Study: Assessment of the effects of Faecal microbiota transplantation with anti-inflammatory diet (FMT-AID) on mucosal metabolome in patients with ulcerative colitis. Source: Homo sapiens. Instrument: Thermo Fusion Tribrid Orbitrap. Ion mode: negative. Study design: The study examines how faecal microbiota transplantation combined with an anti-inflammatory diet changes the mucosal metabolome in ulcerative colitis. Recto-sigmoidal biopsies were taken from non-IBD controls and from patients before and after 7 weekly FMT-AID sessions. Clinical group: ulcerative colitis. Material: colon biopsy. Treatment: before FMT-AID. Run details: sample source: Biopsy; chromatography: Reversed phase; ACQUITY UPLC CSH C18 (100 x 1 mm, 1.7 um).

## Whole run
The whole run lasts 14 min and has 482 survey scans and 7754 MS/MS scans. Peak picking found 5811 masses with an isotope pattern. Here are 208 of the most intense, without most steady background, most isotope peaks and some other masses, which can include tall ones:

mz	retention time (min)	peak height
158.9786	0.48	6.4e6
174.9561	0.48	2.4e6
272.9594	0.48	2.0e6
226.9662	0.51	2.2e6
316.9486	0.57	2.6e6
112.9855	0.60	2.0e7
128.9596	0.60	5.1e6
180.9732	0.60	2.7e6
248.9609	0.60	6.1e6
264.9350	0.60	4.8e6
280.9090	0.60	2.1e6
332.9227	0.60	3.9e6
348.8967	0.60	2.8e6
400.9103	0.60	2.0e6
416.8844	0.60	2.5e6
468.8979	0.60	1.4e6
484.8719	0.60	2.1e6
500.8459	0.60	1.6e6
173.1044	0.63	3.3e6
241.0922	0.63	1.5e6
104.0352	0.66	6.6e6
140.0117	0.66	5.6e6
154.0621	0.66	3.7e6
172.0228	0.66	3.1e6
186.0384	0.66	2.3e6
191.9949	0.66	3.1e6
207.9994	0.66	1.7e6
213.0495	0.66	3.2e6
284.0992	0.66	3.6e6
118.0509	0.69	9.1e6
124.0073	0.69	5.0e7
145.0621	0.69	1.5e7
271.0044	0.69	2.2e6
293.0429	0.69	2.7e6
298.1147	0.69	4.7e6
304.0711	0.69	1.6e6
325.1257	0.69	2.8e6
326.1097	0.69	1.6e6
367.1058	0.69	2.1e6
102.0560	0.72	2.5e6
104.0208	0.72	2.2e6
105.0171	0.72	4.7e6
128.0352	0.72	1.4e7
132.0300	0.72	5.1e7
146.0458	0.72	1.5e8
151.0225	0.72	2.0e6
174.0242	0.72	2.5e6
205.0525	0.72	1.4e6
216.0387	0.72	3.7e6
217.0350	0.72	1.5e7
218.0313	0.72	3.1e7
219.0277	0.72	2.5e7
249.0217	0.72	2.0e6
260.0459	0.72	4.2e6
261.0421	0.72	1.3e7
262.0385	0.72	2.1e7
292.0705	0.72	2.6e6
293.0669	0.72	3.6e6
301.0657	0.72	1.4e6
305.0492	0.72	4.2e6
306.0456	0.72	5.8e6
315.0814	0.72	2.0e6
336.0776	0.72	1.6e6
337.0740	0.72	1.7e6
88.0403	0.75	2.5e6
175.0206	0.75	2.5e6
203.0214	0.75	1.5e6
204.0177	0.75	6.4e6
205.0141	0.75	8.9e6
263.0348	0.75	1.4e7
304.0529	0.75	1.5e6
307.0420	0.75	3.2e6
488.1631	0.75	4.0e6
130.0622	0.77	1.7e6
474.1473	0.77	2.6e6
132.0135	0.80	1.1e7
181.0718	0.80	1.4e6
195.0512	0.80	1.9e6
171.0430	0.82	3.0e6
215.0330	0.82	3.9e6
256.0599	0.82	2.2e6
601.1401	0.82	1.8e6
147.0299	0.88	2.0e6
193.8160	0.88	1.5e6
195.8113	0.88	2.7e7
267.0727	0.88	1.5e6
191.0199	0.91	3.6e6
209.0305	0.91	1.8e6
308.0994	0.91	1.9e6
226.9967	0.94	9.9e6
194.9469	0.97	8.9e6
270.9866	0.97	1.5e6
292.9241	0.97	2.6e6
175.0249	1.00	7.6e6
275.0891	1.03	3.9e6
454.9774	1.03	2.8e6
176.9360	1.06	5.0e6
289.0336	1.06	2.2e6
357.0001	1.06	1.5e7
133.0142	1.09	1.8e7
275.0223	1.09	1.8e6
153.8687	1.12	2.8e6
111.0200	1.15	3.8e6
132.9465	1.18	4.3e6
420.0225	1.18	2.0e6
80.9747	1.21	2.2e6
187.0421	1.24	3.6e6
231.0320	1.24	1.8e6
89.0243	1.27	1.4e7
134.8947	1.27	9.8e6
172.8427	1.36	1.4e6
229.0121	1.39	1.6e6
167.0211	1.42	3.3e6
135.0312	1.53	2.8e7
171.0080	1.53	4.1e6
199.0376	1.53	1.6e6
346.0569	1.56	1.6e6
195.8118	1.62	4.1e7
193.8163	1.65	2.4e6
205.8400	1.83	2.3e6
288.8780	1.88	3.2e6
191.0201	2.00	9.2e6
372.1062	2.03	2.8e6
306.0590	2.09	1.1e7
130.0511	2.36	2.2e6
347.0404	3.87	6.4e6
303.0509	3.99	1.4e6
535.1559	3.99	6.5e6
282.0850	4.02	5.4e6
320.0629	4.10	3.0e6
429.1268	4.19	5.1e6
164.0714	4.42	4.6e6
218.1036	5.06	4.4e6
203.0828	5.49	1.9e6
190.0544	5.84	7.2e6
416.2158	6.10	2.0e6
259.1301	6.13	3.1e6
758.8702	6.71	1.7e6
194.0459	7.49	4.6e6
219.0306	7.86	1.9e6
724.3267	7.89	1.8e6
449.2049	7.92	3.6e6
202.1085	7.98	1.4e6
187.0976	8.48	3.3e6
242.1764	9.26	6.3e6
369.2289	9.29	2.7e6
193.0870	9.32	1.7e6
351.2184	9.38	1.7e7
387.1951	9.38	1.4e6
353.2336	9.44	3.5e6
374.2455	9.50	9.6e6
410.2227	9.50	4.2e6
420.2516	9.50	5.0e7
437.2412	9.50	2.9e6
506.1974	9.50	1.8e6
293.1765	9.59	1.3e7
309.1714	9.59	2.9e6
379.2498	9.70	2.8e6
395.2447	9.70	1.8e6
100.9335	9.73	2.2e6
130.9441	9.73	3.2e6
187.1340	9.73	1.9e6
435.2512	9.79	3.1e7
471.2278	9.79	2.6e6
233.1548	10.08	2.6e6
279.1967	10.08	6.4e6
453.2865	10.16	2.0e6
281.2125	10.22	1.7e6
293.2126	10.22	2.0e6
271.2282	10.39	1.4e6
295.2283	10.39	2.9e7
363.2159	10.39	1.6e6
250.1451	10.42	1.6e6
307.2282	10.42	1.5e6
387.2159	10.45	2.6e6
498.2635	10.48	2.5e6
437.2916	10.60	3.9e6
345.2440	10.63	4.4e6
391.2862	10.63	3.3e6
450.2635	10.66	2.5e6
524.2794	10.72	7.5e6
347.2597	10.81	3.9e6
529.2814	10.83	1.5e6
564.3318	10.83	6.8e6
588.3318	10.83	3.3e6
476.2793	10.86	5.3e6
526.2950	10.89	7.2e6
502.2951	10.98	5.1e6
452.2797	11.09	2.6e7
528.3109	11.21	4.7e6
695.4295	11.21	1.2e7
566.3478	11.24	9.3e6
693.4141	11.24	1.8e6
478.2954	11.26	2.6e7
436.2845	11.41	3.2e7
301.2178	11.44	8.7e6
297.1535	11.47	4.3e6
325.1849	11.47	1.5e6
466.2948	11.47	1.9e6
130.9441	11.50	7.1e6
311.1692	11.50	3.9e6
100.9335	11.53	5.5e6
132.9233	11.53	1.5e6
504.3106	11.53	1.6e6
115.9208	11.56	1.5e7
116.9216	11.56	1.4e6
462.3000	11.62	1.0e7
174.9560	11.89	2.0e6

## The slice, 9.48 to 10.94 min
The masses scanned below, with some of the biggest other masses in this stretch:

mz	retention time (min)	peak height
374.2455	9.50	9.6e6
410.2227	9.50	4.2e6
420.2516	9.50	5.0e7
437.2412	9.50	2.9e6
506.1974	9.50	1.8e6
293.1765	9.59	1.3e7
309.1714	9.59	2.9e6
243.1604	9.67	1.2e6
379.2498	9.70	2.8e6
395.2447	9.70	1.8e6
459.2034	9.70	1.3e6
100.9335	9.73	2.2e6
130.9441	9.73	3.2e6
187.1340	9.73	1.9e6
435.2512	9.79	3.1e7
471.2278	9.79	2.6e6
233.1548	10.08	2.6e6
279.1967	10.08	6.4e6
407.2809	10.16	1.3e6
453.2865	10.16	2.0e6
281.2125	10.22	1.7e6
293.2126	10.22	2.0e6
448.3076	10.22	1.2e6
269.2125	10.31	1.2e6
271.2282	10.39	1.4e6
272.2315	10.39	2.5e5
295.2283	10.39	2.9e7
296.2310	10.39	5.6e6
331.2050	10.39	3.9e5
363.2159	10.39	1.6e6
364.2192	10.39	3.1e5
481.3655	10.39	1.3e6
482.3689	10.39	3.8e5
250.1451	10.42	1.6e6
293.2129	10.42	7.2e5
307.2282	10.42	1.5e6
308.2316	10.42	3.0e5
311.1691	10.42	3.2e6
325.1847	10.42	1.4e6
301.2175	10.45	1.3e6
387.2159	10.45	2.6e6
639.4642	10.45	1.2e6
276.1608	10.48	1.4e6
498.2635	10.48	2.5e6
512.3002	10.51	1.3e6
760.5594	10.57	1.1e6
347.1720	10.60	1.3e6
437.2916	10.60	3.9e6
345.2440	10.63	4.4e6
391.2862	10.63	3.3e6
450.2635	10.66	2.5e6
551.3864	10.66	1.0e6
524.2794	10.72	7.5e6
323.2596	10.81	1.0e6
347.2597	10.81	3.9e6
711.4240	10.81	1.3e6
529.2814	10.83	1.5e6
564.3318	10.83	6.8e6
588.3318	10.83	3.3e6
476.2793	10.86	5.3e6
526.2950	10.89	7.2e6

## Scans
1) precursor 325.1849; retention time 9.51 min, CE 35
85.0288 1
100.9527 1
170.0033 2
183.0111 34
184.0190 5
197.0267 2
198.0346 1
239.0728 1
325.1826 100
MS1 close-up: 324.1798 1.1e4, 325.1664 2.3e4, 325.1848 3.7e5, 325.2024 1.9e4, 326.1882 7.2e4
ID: The ion is C18H29O3S-. Confidence 1.00. Class: Benzene and substituted derivatives.
Annotated peaks:
  183.0111 C8H7O3S-
  184.0190 C8H8O3S-•
  197.0267 C9H9O3S-
  325.1826 precursor

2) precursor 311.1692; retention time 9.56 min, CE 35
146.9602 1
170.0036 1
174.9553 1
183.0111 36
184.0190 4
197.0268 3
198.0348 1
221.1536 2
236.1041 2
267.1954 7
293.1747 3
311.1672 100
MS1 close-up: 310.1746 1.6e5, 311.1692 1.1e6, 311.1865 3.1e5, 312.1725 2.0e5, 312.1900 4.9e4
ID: The ion is C17H27O3S-. Confidence 1.00. Class: Benzene and substituted derivatives.
Annotated peaks:
  183.0111 C8H7O3S-
  184.0190 C8H8O3S-•
  197.0268 C9H9O3S-
  221.1536 C14H21O2-
  267.1954 C16H27O3-
  311.1672 precursor

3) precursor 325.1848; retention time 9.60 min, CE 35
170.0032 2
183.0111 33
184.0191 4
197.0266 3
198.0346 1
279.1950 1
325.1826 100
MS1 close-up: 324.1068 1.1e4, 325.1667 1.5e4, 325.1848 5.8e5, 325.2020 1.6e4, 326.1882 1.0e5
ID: The ion is C18H29O3S-. Confidence 1.00. Class: Benzene and substituted derivatives.
Annotated peaks:
  183.0111 C8H7O3S-
  184.0191 C8H8O3S-•
  197.0266 C9H9O3S-
  325.1826 precursor

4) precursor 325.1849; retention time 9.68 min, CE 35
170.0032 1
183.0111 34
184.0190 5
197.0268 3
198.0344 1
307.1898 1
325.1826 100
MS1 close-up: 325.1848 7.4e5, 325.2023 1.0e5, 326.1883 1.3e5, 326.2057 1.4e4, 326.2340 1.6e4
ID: The ion is C18H29O3S-. Confidence 1.00. Class: Benzene and substituted derivatives.
Annotated peaks:
  183.0111 C8H7O3S-
  184.0190 C8H8O3S-•
  197.0268 C9H9O3S-
  325.1826 precursor

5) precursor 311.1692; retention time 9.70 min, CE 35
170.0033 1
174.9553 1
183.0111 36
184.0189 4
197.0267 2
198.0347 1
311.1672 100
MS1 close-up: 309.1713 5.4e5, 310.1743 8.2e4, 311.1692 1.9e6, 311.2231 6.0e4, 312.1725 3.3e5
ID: The ion is C17H27O3S-. Confidence 1.00. Class: Benzene and substituted derivatives.
Annotated peaks:
  183.0111 C8H7O3S-
  184.0189 C8H8O3S-•
  197.0267 C9H9O3S-
  311.1672 precursor

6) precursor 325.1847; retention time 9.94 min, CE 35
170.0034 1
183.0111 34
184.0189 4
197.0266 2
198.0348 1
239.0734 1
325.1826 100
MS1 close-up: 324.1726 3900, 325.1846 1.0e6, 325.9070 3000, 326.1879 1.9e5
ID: [M-H]- of C18H30O3S; a weak lead is 4-dodecan-6-ylbenzenesulfonic acid, CCCCCCC(CCCCC)c1ccc(S(=O)(=O)O)cc1 or something close to it. Confidence 0.52. Class: Benzene and substituted derivatives.
Annotated peaks:
  183.0111 C8H7O3S-
  184.0189 C8H8O3S-•
  197.0266 C9H9O3S-
  325.1826 precursor

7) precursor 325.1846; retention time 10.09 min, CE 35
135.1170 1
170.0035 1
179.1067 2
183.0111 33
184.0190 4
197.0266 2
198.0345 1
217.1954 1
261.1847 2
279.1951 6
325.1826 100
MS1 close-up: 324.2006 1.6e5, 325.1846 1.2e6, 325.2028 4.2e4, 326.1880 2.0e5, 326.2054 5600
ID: [M-H]- of C18H30O3S; a weak lead is 4-dodecan-6-ylbenzenesulfonic acid, CCCCCCC(CCCCC)c1ccc(S(=O)(=O)O)cc1 or something close to it. Confidence 0.51. Class: Benzene and substituted derivatives.
Annotated peaks:
  179.1067 C11H15O2-
  183.0111 C8H7O3S-
  184.0190 C8H8O3S-•
  197.0266 C9H9O3S-
  261.1847 C17H25O2-
  279.1951 C17H27O3-
  325.1826 precursor

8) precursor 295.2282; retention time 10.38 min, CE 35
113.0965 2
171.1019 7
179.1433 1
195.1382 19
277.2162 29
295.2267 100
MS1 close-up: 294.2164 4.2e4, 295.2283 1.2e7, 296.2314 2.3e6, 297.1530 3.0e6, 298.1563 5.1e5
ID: The ion is C18H31O3-. Confidence 1.00. Class: Fatty Acyls.
Annotated peaks:
  113.0965 C7H13O-
  171.1019 C9H15O3-
  195.1382 C12H19O2-
  277.2162 C18H29O2-
  295.2267 precursor

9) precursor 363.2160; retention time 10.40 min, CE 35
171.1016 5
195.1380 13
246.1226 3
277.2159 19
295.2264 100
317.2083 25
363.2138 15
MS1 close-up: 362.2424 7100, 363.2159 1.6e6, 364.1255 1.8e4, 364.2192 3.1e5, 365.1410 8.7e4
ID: Appears at about the same time as scan 8, and the two masses fit one molecule, C18H32O3, as [M-H]- there and [M-H+HCOONa]- here. That would make the ion C19H32NaO5-.
Annotated peaks:
  171.1016 C9H15O3-
  195.1380 C12H19O2-
  277.2159 C18H29O2-
  295.2264 C18H31O3-
  317.2083 C18H30NaO3-
  363.2138 precursor

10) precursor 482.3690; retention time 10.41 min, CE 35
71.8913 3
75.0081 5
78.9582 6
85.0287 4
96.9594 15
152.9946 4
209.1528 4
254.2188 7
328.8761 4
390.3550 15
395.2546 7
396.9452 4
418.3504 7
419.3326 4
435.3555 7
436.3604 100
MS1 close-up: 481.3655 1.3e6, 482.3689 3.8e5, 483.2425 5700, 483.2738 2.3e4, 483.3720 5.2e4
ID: Precursor loses CH2O2 to 436.3604. Formula candidates: C24H52NO8- 0.35; C28H52NO3S- 0.33.

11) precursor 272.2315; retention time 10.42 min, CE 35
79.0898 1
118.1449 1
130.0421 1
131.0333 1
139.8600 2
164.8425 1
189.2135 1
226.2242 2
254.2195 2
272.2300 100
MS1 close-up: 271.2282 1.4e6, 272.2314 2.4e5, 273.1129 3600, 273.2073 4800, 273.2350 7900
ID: Ion formula probably C16H31O3-. The selected precursor is its M+1 isotope peak.

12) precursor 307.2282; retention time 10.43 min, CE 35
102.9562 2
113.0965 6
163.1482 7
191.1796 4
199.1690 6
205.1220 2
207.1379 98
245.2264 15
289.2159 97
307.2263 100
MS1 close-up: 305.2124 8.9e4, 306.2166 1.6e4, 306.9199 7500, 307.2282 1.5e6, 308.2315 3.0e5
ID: A weak lead: FA 19:3;O, C19H32O3, [M-H]-. Confidence 0.51.
Annotated peaks:
  113.0965 C7H13O-
  163.1482 C12H19-
  191.1796 C14H23-
  199.1690 C12H23O2-
  207.1379 C13H19O2-
  245.2264 C18H29-
  289.2159 C19H29O2-
  307.2263 precursor

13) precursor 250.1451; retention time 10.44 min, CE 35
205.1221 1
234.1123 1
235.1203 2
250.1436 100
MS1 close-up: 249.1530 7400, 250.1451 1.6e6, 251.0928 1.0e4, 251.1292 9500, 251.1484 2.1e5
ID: [M-H]- of C14H21NO3; best candidate, uncertain: 2,6-Di-tert-butyl-4-nitrophenol, CC(C)(C)c1cc([N+](=O)[O-])cc(C(C)(C)C)c1O. Confidence 0.50.
Possible structures for C14H21NO3 [M-H]- (probability):
  2,6-Di-tert-butyl-4-nitrophenol, CC(C)(C)c1cc([N+](=O)[O-])cc(C(C)(C)C)c1O (50%)
  2,4-di-tert-butyl-6-nitrophenol, CC(C)(C)c1cc([N+](=O)[O-])c(O)c(C(C)(C)C)c1 (6%)
  none of these (44%)
Annotated peaks:
  205.1221 C13H17O2-
  234.1123 C13H16NO3-
  235.1203 C13H17NO3-•
  250.1436 precursor

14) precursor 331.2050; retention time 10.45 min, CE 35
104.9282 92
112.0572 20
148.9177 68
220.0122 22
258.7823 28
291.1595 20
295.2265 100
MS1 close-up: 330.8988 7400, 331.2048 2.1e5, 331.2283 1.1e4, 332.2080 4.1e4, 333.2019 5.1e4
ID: Elutes with scan 8, and the two masses fit one molecule, C18H32O3, as [M-H]- there and [M+Cl]- here. That would make the ion C18H32ClO3-.

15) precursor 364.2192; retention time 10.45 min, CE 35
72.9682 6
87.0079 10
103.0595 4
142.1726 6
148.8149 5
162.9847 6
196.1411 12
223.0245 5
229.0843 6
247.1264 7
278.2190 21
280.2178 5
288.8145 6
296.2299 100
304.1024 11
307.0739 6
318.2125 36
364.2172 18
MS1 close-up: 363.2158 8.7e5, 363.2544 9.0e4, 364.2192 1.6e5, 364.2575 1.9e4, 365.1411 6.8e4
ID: Unknown.

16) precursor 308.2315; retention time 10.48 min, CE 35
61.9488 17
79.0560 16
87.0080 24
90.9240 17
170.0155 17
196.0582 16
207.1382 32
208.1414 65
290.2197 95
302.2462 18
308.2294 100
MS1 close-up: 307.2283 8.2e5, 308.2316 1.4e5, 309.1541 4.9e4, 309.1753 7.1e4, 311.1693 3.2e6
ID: The ion is C19H31O3-. The selected precursor is its M+1 isotope peak.

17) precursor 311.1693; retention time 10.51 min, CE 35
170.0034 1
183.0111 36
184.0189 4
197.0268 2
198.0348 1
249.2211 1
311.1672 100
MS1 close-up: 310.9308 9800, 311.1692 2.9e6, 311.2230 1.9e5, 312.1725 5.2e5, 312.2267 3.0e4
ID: Ion C17H27O3S-, likely [M-H]- of C17H28O3S; structure open. Confidence 0.99. Class: Benzene and substituted derivatives.
Possible structures for C17H28O3S [M-H]- (probability):
  4-undecan-3-ylbenzenesulfonic acid, CCCCCCCCC(CC)c1ccc(S(=O)(=O)O)cc1 (13%)
  4-undecan-6-ylbenzenesulfonic acid, CCCCCC(CCCCC)c1ccc(S(=O)(=O)O)cc1 (11%)
  C11-LAS, CCCCCCC(CCCC)c1ccc(S(=O)(=O)O)cc1 (7%)
  4-undecan-2-ylbenzenesulfonic acid, CCCCCCCCCC(C)c1ccc(S(=O)(=O)O)cc1 (7%)
  none of these (62%)
Annotated peaks:
  183.0111 C8H7O3S-
  184.0189 C8H8O3S-•
  197.0268 C9H9O3S-
  311.1672 precursor

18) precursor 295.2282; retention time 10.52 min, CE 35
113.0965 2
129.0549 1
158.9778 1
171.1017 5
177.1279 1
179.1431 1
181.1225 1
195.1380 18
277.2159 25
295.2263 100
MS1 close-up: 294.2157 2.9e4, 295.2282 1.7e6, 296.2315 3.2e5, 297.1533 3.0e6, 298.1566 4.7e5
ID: A weak lead: FA 18:2;O, C18H32O3, [M-H]-. Confidence 0.58.
Annotated peaks:
  113.0965 C7H13O-
  171.1017 C9H15O3-
  181.1225 C11H17O2-
  195.1380 C12H19O2-
  277.2159 C18H29O2-
  295.2263 precursor

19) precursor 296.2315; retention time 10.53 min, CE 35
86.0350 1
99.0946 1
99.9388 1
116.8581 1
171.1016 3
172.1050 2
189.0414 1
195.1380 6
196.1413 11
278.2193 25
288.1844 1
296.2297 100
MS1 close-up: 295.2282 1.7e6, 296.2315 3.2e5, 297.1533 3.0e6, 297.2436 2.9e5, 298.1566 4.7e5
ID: The ion is C18H31O3-. The selected precursor is its M+1 isotope peak.

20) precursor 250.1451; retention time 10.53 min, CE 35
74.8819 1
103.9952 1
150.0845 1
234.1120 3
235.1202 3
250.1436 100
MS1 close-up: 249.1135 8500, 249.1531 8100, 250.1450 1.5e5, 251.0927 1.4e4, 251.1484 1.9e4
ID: [M-H]- of C14H21NO3; best candidate, uncertain: 2,4-di-tert-butyl-6-nitrophenol, CC(C)(C)c1cc([N+](=O)[O-])c(O)c(C(C)(C)C)c1. Confidence 0.55.
Possible structures for C14H21NO3 [M-H]- (probability):
  2,4-di-tert-butyl-6-nitrophenol, CC(C)(C)c1cc([N+](=O)[O-])c(O)c(C(C)(C)C)c1 (55%)
  none of these (45%)
Annotated peaks:
  234.1120 C13H16NO3-
  235.1202 C13H17NO3-•
  250.1436 precursor

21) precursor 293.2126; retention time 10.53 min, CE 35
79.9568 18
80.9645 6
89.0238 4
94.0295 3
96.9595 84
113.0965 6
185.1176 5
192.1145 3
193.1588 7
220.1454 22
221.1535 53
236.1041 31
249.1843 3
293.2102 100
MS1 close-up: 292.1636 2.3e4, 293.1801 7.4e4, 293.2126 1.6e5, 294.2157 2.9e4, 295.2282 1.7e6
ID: The ion is C18H29O3-. A better scan would help confirm this.

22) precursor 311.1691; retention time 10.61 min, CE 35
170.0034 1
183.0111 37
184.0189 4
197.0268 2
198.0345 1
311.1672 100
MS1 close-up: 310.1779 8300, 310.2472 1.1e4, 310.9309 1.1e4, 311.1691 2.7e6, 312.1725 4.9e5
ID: Ion C17H27O3S-, likely [M-H]- of C17H28O3S; structure open. Confidence 0.99. Class: Benzene and substituted derivatives.
Possible structures for C17H28O3S [M-H]- (probability):
  4-undecan-3-ylbenzenesulfonic acid, CCCCCCCCC(CC)c1ccc(S(=O)(=O)O)cc1 (13%)
  4-undecan-6-ylbenzenesulfonic acid, CCCCCC(CCCCC)c1ccc(S(=O)(=O)O)cc1 (11%)
  C11-LAS, CCCCCCC(CCCC)c1ccc(S(=O)(=O)O)cc1 (7%)
  4-undecan-2-ylbenzenesulfonic acid, CCCCCCCCCC(C)c1ccc(S(=O)(=O)O)cc1 (7%)
  none of these (62%)
Annotated peaks:
  183.0111 C8H7O3S-
  184.0189 C8H8O3S-•
  197.0268 C9H9O3S-
  311.1672 precursor

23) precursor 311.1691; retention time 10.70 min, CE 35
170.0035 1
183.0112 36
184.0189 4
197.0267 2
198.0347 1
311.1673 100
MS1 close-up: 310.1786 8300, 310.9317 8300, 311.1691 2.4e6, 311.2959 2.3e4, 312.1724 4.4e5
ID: The ion is C17H27O3S-. Confidence 1.00. Class: Benzene and substituted derivatives.
Annotated peaks:
  183.0112 C8H7O3S-
  184.0189 C8H8O3S-•
  197.0267 C9H9O3S-
  311.1673 precursor

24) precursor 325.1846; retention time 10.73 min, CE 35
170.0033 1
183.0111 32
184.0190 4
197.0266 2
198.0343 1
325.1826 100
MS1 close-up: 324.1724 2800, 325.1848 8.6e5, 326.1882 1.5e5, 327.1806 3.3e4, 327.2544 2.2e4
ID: Ion C18H29O3S-, likely [M-H]- of C18H30O3S; structure open. Confidence 1.00. Class: Benzene and substituted derivatives.
Possible structures for C18H30O3S [M-H]- (probability):
  4-dodecan-3-ylbenzenesulfonic acid, CCCCCCCCCC(CC)c1ccc(S(=O)(=O)O)cc1 (17%)
  4-dodecan-6-ylbenzenesulfonic acid, CCCCCCC(CCCCC)c1ccc(S(=O)(=O)O)cc1 (12%)
  4-dodecan-2-ylbenzenesulfonic acid, CCCCCCCCCCC(C)c1ccc(S(=O)(=O)O)cc1 (6%)
  Dodecylbenzenesulfonic acid, CCCCCCCCCCCCc1ccc(S(=O)(=O)O)cc1 (5%)
  none of these (60%)
Annotated peaks:
  183.0111 C8H7O3S-
  184.0190 C8H8O3S-•
  197.0266 C9H9O3S-
  325.1826 precursor

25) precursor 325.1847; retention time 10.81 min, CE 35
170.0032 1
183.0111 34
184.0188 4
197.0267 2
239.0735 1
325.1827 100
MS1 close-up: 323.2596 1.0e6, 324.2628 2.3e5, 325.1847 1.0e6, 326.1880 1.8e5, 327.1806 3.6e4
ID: [M-H]- of C18H30O3S; a weak lead is 4-dodecan-6-ylbenzenesulfonic acid, CCCCCCC(CCCCC)c1ccc(S(=O)(=O)O)cc1 or something close to it. Confidence 0.52. Class: Benzene and substituted derivatives.
Annotated peaks:
  183.0111 C8H7O3S-
  184.0188 C8H8O3S-•
  197.0267 C9H9O3S-
  325.1827 precursor

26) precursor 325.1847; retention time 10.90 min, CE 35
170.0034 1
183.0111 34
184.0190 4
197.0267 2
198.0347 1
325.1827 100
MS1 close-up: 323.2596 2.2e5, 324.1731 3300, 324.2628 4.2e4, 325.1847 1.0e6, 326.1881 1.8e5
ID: [M-H]- of C18H30O3S; a weak lead is 4-dodecan-6-ylbenzenesulfonic acid, CCCCCCC(CCCCC)c1ccc(S(=O)(=O)O)cc1 or something close to it. Confidence 0.52. Class: Benzene and substituted derivatives.
Annotated peaks:
  183.0111 C8H7O3S-
  184.0190 C8H8O3S-•
  197.0267 C9H9O3S-
  325.1827 precursor

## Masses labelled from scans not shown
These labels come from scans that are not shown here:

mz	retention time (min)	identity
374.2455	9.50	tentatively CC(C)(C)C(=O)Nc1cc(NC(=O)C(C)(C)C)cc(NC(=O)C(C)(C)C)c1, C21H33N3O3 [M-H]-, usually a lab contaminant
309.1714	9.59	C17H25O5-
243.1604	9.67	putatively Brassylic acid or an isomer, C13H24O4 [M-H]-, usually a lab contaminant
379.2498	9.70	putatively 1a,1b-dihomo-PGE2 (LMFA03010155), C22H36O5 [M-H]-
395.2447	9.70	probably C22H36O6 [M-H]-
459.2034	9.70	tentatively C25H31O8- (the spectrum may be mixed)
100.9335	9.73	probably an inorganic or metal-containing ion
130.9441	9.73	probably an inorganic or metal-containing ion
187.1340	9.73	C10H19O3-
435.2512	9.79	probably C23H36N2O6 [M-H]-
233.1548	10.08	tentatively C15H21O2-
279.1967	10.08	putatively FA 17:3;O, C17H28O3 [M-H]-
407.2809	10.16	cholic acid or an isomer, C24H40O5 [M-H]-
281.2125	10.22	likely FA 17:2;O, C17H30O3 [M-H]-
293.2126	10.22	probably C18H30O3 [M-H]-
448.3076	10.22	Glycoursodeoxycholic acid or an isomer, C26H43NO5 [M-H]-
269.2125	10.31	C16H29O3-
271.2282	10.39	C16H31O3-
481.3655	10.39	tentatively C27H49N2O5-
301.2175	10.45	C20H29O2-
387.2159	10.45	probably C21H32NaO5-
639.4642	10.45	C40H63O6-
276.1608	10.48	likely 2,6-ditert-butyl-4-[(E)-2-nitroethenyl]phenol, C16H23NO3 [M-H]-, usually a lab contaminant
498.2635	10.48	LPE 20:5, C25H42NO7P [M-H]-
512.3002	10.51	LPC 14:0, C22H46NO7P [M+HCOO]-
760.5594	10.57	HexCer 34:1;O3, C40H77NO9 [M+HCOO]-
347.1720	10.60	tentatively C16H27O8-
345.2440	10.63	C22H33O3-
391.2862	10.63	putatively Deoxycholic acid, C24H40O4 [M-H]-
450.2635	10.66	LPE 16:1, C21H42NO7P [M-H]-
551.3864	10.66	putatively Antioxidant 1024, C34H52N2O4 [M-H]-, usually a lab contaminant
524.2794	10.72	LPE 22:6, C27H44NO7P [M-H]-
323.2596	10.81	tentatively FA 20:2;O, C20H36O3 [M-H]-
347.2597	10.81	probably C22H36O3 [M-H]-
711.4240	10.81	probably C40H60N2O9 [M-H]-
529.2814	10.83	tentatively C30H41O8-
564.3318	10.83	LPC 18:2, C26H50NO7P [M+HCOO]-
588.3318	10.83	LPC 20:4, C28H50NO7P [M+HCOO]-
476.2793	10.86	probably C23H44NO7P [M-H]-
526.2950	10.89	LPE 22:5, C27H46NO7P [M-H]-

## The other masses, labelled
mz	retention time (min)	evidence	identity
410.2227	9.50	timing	probably [M+Cl]- of the molecule that gives 374.2455 (C21H33N3O3), usually a lab contaminant
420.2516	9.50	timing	probably [M+HCOO]- of the molecule that gives 374.2455 (C21H33N3O3), usually a lab contaminant
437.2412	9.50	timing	probably [M+NO3]- of the molecule that gives 374.2455 (C21H33N3O3), usually a lab contaminant
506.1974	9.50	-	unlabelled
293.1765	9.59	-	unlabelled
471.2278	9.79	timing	probably [M+Cl]- of the molecule that gives 435.2512 (C23H36N2O6)
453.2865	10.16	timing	probably [M+HCOO]- of the molecule that gives 407.2809 (cholic acid or an isomer)
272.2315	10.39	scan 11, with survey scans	probably an isotope peak of 271.2282
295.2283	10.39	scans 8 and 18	tentatively FA 18:2;O, C18H32O3 [M-H]-
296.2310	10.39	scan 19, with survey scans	probably an isotope peak of 295.2283
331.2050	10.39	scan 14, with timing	probably [M+Cl]- of the molecule that gives 295.2283 (tentatively FA 18:2;O)
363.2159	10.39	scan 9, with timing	probably [M-H+HCOONa]- of the molecule that gives 295.2283 (tentatively FA 18:2;O)
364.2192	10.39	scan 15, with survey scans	probably an isotope peak of 363.2159
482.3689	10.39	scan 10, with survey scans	probably an isotope peak of 481.3655
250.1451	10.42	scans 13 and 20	tentatively 2,6-Di-tert-butyl-4-nitrophenol, C14H21NO3 [M-H]-, usually a lab contaminant
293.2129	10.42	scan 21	probably C18H29O3-
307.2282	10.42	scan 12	tentatively FA 19:3;O, C19H32O3 [M-H]-
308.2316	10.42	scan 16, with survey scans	probably an isotope peak of 307.2282
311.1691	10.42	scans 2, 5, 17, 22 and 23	probably C17H28O3S [M-H]-
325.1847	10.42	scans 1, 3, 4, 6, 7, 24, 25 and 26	tentatively 4-dodecan-6-ylbenzenesulfonic acid or an isomer, C18H30O3S [M-H]-, usually a lab contaminant
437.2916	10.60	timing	probably [M+HCOO]- of the molecule that gives 391.2862 (putatively Deoxycholic acid)

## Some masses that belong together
- At 9.50 min, 4 masses probably come from one molecule, tentatively CC(C)(C)C(=O)Nc1cc(NC(=O)C(C)(C)C)cc(NC(=O)C(C)(C)C)c1 (C21H33N3O3), usually a lab contaminant: 374.2455 [M-H]-, 420.2516 [M+HCOO]-, 410.2227 [M+Cl]- and 437.2412 [M+NO3]-.
- At 9.79 min, 2 masses probably come from one molecule, C23H36N2O6: 435.2512 [M-H]- and 471.2278 [M+Cl]-.
- At 10.16 min, 2 masses probably come from one molecule, cholic acid or an isomer (C24H40O5): 407.2809 [M-H]- and 453.2865 [M+HCOO]-.
- At 10.39 min, 3 masses probably come from one molecule, tentatively FA 18:2;O (C18H32O3): 295.2283 [M-H]-, 331.2050 [M+Cl]- and 363.2159 [M-H+HCOONa]-.
- At 10.63 min, 2 masses probably come from one molecule, putatively Deoxycholic acid (C24H40O4): 391.2862 [M-H]- and 437.2916 [M+HCOO]-.